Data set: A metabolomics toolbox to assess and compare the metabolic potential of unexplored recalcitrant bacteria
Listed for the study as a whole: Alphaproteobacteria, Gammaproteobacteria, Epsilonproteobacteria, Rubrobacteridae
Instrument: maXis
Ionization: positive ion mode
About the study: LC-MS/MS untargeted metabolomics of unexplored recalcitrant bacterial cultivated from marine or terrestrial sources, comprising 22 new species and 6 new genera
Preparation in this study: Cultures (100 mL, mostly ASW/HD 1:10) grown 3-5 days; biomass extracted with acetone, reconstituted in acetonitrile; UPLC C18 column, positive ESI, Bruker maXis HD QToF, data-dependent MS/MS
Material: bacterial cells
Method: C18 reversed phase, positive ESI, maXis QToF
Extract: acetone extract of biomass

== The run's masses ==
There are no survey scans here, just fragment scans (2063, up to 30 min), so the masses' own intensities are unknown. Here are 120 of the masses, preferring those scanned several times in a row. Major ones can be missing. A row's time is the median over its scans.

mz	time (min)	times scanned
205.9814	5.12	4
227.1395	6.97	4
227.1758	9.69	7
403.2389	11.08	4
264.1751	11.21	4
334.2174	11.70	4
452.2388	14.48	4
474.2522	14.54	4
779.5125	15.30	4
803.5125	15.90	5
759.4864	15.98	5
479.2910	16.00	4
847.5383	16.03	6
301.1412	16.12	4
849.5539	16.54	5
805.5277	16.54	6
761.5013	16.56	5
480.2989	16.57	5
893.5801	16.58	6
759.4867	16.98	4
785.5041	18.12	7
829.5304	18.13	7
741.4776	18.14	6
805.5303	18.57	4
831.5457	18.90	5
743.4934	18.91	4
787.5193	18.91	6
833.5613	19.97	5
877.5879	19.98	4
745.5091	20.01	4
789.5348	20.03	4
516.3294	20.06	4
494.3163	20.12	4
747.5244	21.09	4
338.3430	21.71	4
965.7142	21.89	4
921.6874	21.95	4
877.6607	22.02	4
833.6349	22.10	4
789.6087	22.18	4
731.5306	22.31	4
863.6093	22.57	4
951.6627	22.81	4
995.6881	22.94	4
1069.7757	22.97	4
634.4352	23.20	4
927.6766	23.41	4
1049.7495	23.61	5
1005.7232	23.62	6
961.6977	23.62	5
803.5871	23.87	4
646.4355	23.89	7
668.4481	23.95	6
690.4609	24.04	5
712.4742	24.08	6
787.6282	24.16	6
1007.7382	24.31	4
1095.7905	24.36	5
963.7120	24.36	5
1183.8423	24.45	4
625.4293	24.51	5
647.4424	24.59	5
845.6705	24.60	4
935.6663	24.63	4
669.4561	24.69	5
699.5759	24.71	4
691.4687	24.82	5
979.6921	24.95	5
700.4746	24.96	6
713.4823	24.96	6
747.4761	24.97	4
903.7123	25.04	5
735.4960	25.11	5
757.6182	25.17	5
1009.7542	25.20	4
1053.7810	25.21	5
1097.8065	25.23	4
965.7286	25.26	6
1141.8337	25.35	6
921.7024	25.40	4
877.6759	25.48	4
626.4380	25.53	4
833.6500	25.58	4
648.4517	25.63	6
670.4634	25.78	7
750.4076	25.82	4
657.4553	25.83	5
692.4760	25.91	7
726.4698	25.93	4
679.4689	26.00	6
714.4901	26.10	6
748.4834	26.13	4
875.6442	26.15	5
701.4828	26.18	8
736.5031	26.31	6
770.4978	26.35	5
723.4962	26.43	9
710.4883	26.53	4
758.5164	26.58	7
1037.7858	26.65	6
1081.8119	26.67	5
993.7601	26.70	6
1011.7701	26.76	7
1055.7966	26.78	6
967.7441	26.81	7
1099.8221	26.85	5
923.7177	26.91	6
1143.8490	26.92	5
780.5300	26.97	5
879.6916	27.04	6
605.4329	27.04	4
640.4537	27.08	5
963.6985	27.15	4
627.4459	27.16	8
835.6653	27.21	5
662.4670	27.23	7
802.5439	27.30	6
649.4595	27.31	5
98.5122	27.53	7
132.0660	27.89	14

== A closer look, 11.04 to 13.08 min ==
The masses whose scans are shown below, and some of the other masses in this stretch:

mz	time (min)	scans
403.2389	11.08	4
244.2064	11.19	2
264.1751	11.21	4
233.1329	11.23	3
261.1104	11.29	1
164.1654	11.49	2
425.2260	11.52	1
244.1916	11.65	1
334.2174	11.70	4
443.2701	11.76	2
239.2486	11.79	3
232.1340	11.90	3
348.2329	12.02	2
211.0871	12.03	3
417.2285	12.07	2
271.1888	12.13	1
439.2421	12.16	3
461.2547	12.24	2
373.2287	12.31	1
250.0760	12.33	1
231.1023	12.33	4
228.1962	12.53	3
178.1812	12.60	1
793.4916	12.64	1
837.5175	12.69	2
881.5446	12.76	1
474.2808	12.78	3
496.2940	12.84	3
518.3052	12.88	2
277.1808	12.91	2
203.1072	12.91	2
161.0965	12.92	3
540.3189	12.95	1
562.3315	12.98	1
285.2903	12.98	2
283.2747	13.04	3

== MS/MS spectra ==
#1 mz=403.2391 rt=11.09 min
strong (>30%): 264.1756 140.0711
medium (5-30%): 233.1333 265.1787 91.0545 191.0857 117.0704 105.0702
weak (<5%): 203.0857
Ranked ion formulas (unconfirmed): C26H31N2O2+ 0.72. The first would be C26H30N2O2 as [M+H]+. Under C26H31N2O2+: fragment formulas: 264.1756 C19H22N+, 233.1333 C18H17+, 203.0857 C16H11+, 191.0857 C15H11+, 140.0711 C7H10NO2+, 117.0704 C9H9+, 105.0702 C8H9+, 91.0545 C7H7+. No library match.

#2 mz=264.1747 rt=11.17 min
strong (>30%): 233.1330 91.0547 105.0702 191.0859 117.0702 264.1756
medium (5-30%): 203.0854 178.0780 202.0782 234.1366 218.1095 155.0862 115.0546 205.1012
Composition C19H22N+; not identified further.
Assigned peaks: 264.1756: precursor | 233.1330: C18H17+ (loss of CH5N) | 218.1095: C17H14+• | 205.1012: C16H13+ (loss of C3H9N) | 191.0859: C15H11+ (loss of C4H11N) | 178.0780: C14H10+• | 155.0862: C12H11+ | 117.0702: C9H9+ | 115.0546: C9H7+ | 105.0702: C8H9+ | 91.0547: C7H7+

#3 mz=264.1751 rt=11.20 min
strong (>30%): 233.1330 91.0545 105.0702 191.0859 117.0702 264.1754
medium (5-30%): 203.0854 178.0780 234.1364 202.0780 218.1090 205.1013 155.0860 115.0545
Composition C19H22N+; not identified further. Class: Dibenzocycloheptenes.
Assigned peaks: 264.1754: precursor | 233.1330: C18H17+ (loss of CH5N) | 218.1090: C17H14+• | 205.1013: C16H13+ (loss of C3H9N) | 191.0859: C15H11+ (loss of C4H11N) | 178.0780: C14H10+• | 155.0860: C12H11+ | 117.0702: C9H9+ | 115.0545: C9H7+ | 105.0702: C8H9+ | 91.0545: C7H7+

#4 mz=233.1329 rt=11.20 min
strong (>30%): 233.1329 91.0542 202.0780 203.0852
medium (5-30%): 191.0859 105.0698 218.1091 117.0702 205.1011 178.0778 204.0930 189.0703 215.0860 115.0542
Composition C18H17+; not identified further.
Assigned peaks: 233.1329: precursor | 218.1091: C17H14+• | 205.1011: C16H13+ (loss of C2H4) | 191.0859: C15H11+ (loss of C3H6) | 189.0703: C15H9+ (loss of C3H8) | 178.0778: C14H10+• | 117.0702: C9H9+ | 115.0542: C9H7+ | 105.0698: C8H9+ | 91.0542: C7H7+

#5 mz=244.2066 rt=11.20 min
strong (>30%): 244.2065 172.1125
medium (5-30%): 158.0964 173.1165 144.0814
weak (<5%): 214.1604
Composition C17H26N+; not identified further.
Assigned peaks: 244.2065: precursor | 214.1604: C15H20N+ (loss of C2H6) | 172.1125: C12H14N+ (loss of C5H12) | 158.0964: C11H12N+ (loss of C6H14) | 144.0814: C10H10N+

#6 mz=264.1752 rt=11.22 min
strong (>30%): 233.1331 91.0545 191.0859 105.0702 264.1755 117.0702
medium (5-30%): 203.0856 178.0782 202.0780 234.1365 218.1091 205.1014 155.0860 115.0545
Composition C19H22N+; not identified further.
Assigned peaks: 264.1755: precursor | 233.1331: C18H17+ (loss of CH5N) | 218.1091: C17H14+• | 205.1014: C16H13+ (loss of C3H9N) | 191.0859: C15H11+ (loss of C4H11N) | 178.0782: C14H10+• | 155.0860: C12H11+ | 117.0702: C9H9+ | 115.0545: C9H7+ | 105.0702: C8H9+ | 91.0545: C7H7+

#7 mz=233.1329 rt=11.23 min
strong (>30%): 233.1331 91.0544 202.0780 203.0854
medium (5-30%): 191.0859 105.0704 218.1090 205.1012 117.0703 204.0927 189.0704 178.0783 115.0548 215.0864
Composition C18H17+; not identified further.
Assigned peaks: 233.1331: precursor | 218.1090: C17H14+• | 205.1012: C16H13+ (loss of C2H4) | 203.0854: C16H11+ (loss of C2H6) | 191.0859: C15H11+ (loss of C3H6) | 189.0704: C15H9+ (loss of C3H8) | 178.0783: C14H10+• | 117.0703: C9H9+ | 115.0548: C9H7+ | 105.0704: C8H9+ | 91.0544: C7H7+

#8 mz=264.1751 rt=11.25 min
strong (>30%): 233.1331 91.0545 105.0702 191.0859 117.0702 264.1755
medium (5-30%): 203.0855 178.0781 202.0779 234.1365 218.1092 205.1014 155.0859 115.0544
Composition C19H22N+; not identified further.
Assigned peaks: 264.1755: precursor | 233.1331: C18H17+ (loss of CH5N) | 218.1092: C17H14+• | 205.1014: C16H13+ (loss of C3H9N) | 191.0859: C15H11+ (loss of C4H11N) | 178.0781: C14H10+• | 155.0859: C12H11+ | 117.0702: C9H9+ | 115.0544: C9H7+ | 105.0702: C8H9+ | 91.0545: C7H7+

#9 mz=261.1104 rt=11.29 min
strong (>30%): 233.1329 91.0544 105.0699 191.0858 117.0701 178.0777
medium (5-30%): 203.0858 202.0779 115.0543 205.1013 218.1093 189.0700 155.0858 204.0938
Small ions: 117.0701 C9H9+, 115.0543 C9H7+, 105.0699 C8H9+, 91.0544 C7H7+. Commonly read as 91.0544 (benzyl or tropylium), though other structures fit. No formula scored well. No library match.

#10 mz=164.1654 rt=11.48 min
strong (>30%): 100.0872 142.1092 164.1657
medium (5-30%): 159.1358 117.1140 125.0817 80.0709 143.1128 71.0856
No formula scored well. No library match.

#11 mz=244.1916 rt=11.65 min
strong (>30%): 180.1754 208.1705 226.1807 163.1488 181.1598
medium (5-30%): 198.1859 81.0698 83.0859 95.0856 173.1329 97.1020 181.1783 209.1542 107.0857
Composition C13H26NO3+; not identified further.
Assigned peaks: 226.1807: C13H24NO2+ (loss of H2O) | 209.1542: C13H21O2+ (loss of H2O + NH3) | 208.1705: C13H22NO+ (loss of 2 H2O) | 198.1859: C12H24NO+ (loss of CH2O2) | 181.1598: C12H21O+ (loss of CH5NO2) | 180.1754: C12H22N+ (loss of CH2O2 + H2O) | 173.1329: C13H17+ | 163.1488: C12H19+ | 107.0857: C8H11+ | 97.1020: C7H13+ | 95.0856: C7H11+ | 83.0859: C6H11+ | 81.0698: C6H9+

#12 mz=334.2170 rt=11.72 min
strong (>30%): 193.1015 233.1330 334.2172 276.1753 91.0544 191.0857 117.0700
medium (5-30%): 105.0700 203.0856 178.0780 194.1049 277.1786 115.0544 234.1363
C23H28NO+; most likely C23H27NO as [M+H]+. No structure assigned.
Structure candidates for C23H27NO [M+H]+, most likely first: CC(=O)CCN(C)CCC=C1c2ccccc2CCc2ccccc21 (in silico): 0.10 | other: 0.90
Assigned peaks: 334.2172: precursor | 276.1753: C20H22N+ (loss of C3H6O) | 233.1330: C18H17+ | 203.0856: C16H11+ | 193.1015: C15H13+ | 191.0857: C15H11+ | 178.0780: C14H10+• | 117.0700: C9H9+ | 115.0544: C9H7+ | 105.0700: C8H9+ | 91.0544: C7H7+

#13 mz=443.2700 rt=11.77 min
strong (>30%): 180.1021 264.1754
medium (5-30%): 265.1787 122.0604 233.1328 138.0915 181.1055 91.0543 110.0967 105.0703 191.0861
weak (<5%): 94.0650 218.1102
Small ions: 122.0604 C7H8NO+, 110.0967 C7H12N+, 105.0703 C8H9+, 91.0543 C7H7+. Ranked ion formulas (unconfirmed): C21H39N4O4S+ 0.19. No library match.

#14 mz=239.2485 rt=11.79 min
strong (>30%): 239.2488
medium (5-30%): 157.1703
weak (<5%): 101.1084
C15H31N2+; most likely C15H30N2 as [M+H]+. No structure assigned. Class: Organonitrogen compounds.
Structure candidates for C15H30N2 [M+H]+, most likely first: CCCCN(C=NC1CCCCC1)CCCC (in silico): 0.18 | other: 0.82
Assigned peaks: 239.2488: precursor | 157.1703: C9H21N2+ (loss of C6H10) | 101.1084: C5H13N2+

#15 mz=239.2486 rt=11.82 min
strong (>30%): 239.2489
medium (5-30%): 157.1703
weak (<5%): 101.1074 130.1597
C15H31N2+; most likely C15H30N2 as [M+H]+. No structure assigned. Class: Organonitrogen compounds.
Structure candidates for C15H30N2 [M+H]+, most likely first: CCCCN(C=NC1CCCCC1)CCCC (in silico): 0.18 | other: 0.82
Assigned peaks: 239.2489: precursor | 157.1703: C9H21N2+ (loss of C6H10) | 130.1597: C8H20N+ | 101.1074: C5H13N2+

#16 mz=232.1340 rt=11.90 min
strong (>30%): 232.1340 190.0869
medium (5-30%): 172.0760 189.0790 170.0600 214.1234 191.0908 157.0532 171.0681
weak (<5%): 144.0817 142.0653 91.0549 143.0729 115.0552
C14H18NO2+; most likely C14H17NO2 as [M+H]+. No structure assigned.
Assigned peaks: 232.1340: precursor | 214.1234: C14H16NO+ (loss of H2O) | 190.0869: C11H12NO2+ (loss of C3H6) | 189.0790: C11H11NO2+• | 172.0760: C11H10NO+ (loss of C3H8O) | 171.0681: C11H9NO+• | 170.0600: C11H8NO+ | 157.0532: C10H7NO+• | 144.0817: C10H10N+ (loss of C4H8O2) | 142.0653: C10H8N+ (loss of C4H10O2) | 115.0552: C9H7+ | 91.0549: C7H7+

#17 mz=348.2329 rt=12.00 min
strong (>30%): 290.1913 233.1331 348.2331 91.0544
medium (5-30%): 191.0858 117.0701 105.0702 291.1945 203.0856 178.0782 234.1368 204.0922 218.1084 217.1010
C24H30NO+; most likely C24H29NO as [M+H]+. No structure assigned. Class: Dibenzocycloheptenes.
Assigned peaks: 348.2331: precursor | 290.1913: C21H24N+ (loss of C3H6O) | 233.1331: C18H17+ | 217.1010: C17H13+ | 203.0856: C16H11+ | 191.0858: C15H11+ | 178.0782: C14H10+• | 117.0701: C9H9+ | 105.0702: C8H9+ | 91.0544: C7H7+

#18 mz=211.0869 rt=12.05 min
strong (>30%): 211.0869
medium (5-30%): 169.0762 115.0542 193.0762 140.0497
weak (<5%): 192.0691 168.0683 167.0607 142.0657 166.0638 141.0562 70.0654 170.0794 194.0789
[M+H]+ of C13H10N2O; a weak lead is 1-acetyl beta carboline, CC(=O)c1nccc2c1[nH]c1ccccc12 or something close to it.
Structure candidates for C13H10N2O [M+H]+, most likely first: 1-acetyl beta carboline, CC(=O)c1nccc2c1[nH]c1ccccc12: 0.48 | 1-(1H-perimidin-2-yl)ethanone, CC(=O)C1=Nc2cccc3cccc(c23)N1: 0.06 | 1-(9H-pyrido[3,4-b]indol-4-yl)ethanone, CC(=O)c1cncc2[nH]c3ccccc3c12: 0.03 | other: 0.43
Assigned peaks: 211.0869: precursor | 193.0762: C13H9N2+ (loss of H2O) | 192.0691: C13H8N2+• | 169.0762: C11H9N2+ (loss of C2H2O) | 168.0683: C11H8N2+• | 167.0607: C11H7N2+ (loss of C2H4O) | 142.0657: C10H8N+ (loss of C3H3NO) | 140.0497: C10H6N+ (loss of C3H5NO) | 115.0542: C9H7+ (loss of C4H4N2O)

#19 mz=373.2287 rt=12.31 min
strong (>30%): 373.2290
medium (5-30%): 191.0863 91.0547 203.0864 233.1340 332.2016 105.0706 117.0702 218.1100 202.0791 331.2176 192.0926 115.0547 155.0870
Tentative composition C25H29N2O+.
Assigned peaks: 373.2290: precursor | 332.2016: C23H26NO+ (loss of C2H3N) | 331.2176: C23H27N2+ (loss of C2H2O) | 233.1340: C18H17+ | 218.1100: C17H14+• | 203.0864: C16H11+ | 202.0791: C16H10+• | 191.0863: C15H11+ | 155.0870: C12H11+ | 117.0702: C9H9+ | 115.0547: C9H7+ | 105.0706: C8H9+ | 91.0547: C7H7+

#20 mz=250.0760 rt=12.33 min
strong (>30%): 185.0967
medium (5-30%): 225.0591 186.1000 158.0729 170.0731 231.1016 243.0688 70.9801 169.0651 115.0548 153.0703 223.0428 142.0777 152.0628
Probably not a sample metabolite as such: calcium adduct ion, CaC11H16NO3+.

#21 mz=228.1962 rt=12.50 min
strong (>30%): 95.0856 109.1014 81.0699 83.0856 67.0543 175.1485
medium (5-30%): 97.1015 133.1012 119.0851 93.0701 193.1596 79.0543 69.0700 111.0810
Composition C13H26NO2+; not identified further. Class: Fatty Acyls.
Assigned peaks: 193.1596: C13H21O+ (loss of H2O + NH3) | 175.1485: C13H19+ (loss of 2 H2O + NH3) | 133.1012: C10H13+ | 119.0851: C9H11+ | 111.0810: C7H11O+ | 109.1014: C8H13+ | 97.1015: C7H13+ | 95.0856: C7H11+ | 93.0701: C7H9+ | 83.0856: C6H11+ | 81.0699: C6H9+ | 79.0543: C6H7+ | 69.0700: C5H9+ | 67.0543: C5H7+

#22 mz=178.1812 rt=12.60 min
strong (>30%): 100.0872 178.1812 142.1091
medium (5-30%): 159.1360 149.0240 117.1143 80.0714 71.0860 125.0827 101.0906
No formula scored well. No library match.

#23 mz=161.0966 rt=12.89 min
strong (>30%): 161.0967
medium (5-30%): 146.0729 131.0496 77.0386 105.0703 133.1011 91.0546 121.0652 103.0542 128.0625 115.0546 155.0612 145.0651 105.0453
Composition C11H13O+; not identified further.
Assigned peaks: 161.0967: precursor | 146.0729: C10H10O+• | 145.0651: C10H9O+ (loss of CH4) | 133.1011: C10H13+ (loss of CO) | 131.0496: C9H7O+ (loss of C2H6) | 128.0625: C10H8+• | 121.0652: C8H9O+ (loss of C3H4) | 115.0546: C9H7+ (loss of C2H6O) | 105.0703: C8H9+ (loss of C3H4O) | 103.0542: C8H7+ (loss of C3H6O) | 91.0546: C7H7+ (loss of C4H6O) | 77.0386: C6H5+ (loss of C5H8O)

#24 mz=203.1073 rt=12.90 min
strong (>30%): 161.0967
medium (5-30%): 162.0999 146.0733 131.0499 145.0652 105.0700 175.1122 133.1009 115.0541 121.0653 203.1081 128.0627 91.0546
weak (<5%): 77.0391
Composition C13H15O2+; not identified further.
Assigned peaks: 203.1081: precursor | 175.1122: C12H15O+ (loss of CO) | 161.0967: C11H13O+ (loss of C2H2O) | 146.0733: C10H10O+• | 145.0652: C10H9O+ (loss of C3H6O) | 133.1009: C10H13+ (loss of C3H2O2) | 131.0499: C9H7O+ (loss of C4H8O) | 121.0653: C8H9O+ (loss of C5H6O) | 115.0541: C9H7+ (loss of C4H8O2) | 105.0700: C8H9+ (loss of C5H6O2) | 91.0546: C7H7+ | 77.0391: C6H5+

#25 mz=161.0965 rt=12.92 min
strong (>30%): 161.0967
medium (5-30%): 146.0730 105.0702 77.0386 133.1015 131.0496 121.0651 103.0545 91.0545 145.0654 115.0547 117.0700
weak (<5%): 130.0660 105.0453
Composition C11H13O+; not identified further.
Assigned peaks: 161.0967: precursor | 146.0730: C10H10O+• | 145.0654: C10H9O+ (loss of CH4) | 133.1015: C10H13+ (loss of CO) | 131.0496: C9H7O+ (loss of C2H6) | 121.0651: C8H9O+ (loss of C3H4) | 117.0700: C9H9+ (loss of C2H4O) | 115.0547: C9H7+ (loss of C2H6O) | 105.0702: C8H9+ (loss of C3H4O) | 103.0545: C8H7+ (loss of C3H6O) | 91.0545: C7H7+ (loss of C4H6O) | 77.0386: C6H5+ (loss of C5H8O)

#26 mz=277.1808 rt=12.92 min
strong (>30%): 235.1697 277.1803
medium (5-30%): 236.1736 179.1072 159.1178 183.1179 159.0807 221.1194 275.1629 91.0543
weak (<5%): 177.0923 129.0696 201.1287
C17H25O3+; most likely C17H24O3 as [M+H]+. No structure assigned.
Structure candidates for C17H24O3 [M+H]+, most likely first: (2,6-ditert-butyl-4-formylphenyl) acetate, CC(=O)Oc1c(C(C)(C)C)cc(C=O)cc1C(C)(C)C: 0.10 | (3,6-ditert-butyl-2-formylphenyl) acetate, CC(=O)Oc1c(C(C)(C)C)ccc(C(C)(C)C)c1C=O: 0.04 | C=C1C(C2C(CCC(C)=O)C2(C)C)=CCC1OC(C)=O: 0.04 | other: 0.82
Assigned peaks: 277.1803: precursor | 235.1697: C15H23O2+ (loss of C2H2O) | 201.1287: C14H17O+ (loss of C3H8O2) | 183.1179: C14H15+ | 179.1072: C11H15O2+ (loss of C6H10O) | 177.0923: C11H13O2+ | 159.1178: C12H15+ | 159.0807: C11H11O+ | 129.0696: C10H9+ | 91.0543: C7H7+

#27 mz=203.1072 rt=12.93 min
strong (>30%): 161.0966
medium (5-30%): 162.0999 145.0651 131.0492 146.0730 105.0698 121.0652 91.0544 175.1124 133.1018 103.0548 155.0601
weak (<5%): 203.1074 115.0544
Composition C13H15O2+; not identified further.
Assigned peaks: 203.1074: precursor | 175.1124: C12H15O+ (loss of CO) | 161.0966: C11H13O+ (loss of C2H2O) | 146.0730: C10H10O+• | 145.0651: C10H9O+ (loss of C3H6O) | 133.1018: C10H13+ (loss of C3H2O2) | 131.0492: C9H7O+ (loss of C4H8O) | 121.0652: C8H9O+ (loss of C5H6O) | 115.0544: C9H7+ (loss of C4H8O2) | 105.0698: C8H9+ (loss of C5H6O2) | 103.0548: C8H7+ | 91.0544: C7H7+

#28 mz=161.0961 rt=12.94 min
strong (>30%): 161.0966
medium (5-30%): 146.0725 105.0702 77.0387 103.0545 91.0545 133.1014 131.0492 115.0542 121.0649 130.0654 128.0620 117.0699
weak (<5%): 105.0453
Composition C11H13O+; not identified further.
Assigned peaks: 161.0966: precursor | 146.0725: C10H10O+• | 133.1014: C10H13+ (loss of CO) | 131.0492: C9H7O+ (loss of C2H6) | 128.0620: C10H8+• | 121.0649: C8H9O+ (loss of C3H4) | 117.0699: C9H9+ (loss of C2H4O) | 115.0542: C9H7+ (loss of C2H6O) | 105.0702: C8H9+ (loss of C3H4O) | 103.0545: C8H7+ (loss of C3H6O) | 91.0545: C7H7+ (loss of C4H6O) | 77.0387: C6H5+ (loss of C5H8O)

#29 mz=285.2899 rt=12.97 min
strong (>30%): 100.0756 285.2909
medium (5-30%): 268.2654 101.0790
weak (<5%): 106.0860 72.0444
C17H37N2O+; most likely C17H36N2O as [M+H]+. No structure assigned. Class: Carboxylic acids and derivatives.
Structure candidates for C17H36N2O [M+H]+, most likely first: CCCCCCCCCCCCNCCCNC(C)=O (in silico): 0.21 | CCCCCCCCCCCNCCCCNC(C)=O: 0.07 | other: 0.72
Assigned peaks: 285.2909: precursor | 268.2654: C17H34NO+ (loss of NH3) | 100.0756: C5H10NO+ | 72.0444: C3H6NO+

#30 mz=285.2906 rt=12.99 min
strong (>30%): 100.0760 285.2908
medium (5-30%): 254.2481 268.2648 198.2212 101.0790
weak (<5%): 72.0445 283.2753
C17H37N2O+; most likely C17H36N2O as [M+H]+. No structure assigned. Class: Carboxylic acids and derivatives.
Structure candidates for C17H36N2O [M+H]+, most likely first: CCCCCCCCCCCCNCCCNC(C)=O (in silico): 0.21 | CCCCCCCCCCCNCCCCNC(C)=O: 0.07 | other: 0.72
Assigned peaks: 285.2908: precursor | 268.2648: C17H34NO+ (loss of NH3) | 254.2481: C16H32NO+ (loss of CH5N) | 100.0760: C5H10NO+ | 72.0445: C3H6NO+

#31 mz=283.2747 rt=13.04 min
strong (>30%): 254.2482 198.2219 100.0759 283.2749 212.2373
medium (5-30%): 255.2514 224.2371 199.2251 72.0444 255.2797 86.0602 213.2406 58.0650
Tentative composition C17H35N2O+.
Structure candidates for C17H34N2O [M+H]+, most likely first: 1-dodecyl-1,4-diazepan-2-one, CCCCCCCCCCCCN1CCCNCC1=O: 0.17 | other: 0.83
Assigned peaks: 283.2749: precursor | 255.2797: C16H35N2+ (loss of CO) | 254.2482: C16H32NO+ (loss of CH3N) | 224.2371: C15H30N+ (loss of C2H5NO) | 212.2373: C14H30N+ (loss of C3H5NO) | 198.2219: C13H28N+ (loss of C4H7NO) | 100.0759: C5H10NO+ | 86.0602: C4H8NO+ | 72.0444: C3H6NO+ | 58.0650: C3H8N+

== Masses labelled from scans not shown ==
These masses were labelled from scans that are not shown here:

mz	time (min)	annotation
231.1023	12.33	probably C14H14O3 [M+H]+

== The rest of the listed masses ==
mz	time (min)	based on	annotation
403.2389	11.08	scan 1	unknown
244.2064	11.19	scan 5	C17H26N+
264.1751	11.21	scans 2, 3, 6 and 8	C19H22N+
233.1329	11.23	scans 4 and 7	C18H17+
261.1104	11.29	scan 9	unknown
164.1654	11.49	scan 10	unknown
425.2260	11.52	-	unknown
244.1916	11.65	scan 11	C13H26NO3+
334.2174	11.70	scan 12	probably C23H27NO [M+H]+
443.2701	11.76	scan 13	unknown
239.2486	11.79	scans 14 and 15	probably C15H30N2 [M+H]+
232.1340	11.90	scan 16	probably C14H17NO2 [M+H]+
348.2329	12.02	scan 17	probably C24H29NO [M+H]+
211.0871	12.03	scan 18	tentatively 1-acetyl beta carboline or an isomer, C13H10N2O [M+H]+
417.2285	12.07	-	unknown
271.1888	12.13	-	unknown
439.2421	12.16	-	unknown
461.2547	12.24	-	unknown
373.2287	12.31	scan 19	tentatively C25H29N2O+
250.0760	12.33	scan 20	probably a calcium adduct ion
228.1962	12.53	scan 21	C13H26NO2+
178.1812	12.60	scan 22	unknown
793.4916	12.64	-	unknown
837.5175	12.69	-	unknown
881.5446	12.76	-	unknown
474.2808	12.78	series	likely an ethoxylated polymer, in a series 44.026 Da apart in neutral mass
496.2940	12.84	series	likely an ethoxylated polymer, in a series 44.026 Da apart in neutral mass
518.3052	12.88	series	likely an ethoxylated polymer, in a series 44.026 Da apart in neutral mass
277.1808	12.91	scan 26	probably C17H24O3 [M+H]+
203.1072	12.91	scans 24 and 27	C13H15O2+
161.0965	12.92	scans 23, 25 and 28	C11H13O+
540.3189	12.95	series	likely an ethoxylated polymer, in a series 44.026 Da apart in neutral mass
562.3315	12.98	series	likely an ethoxylated polymer, in a series 44.026 Da apart in neutral mass
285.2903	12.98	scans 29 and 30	probably C17H36N2O [M+H]+
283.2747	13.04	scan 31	tentatively C17H35N2O+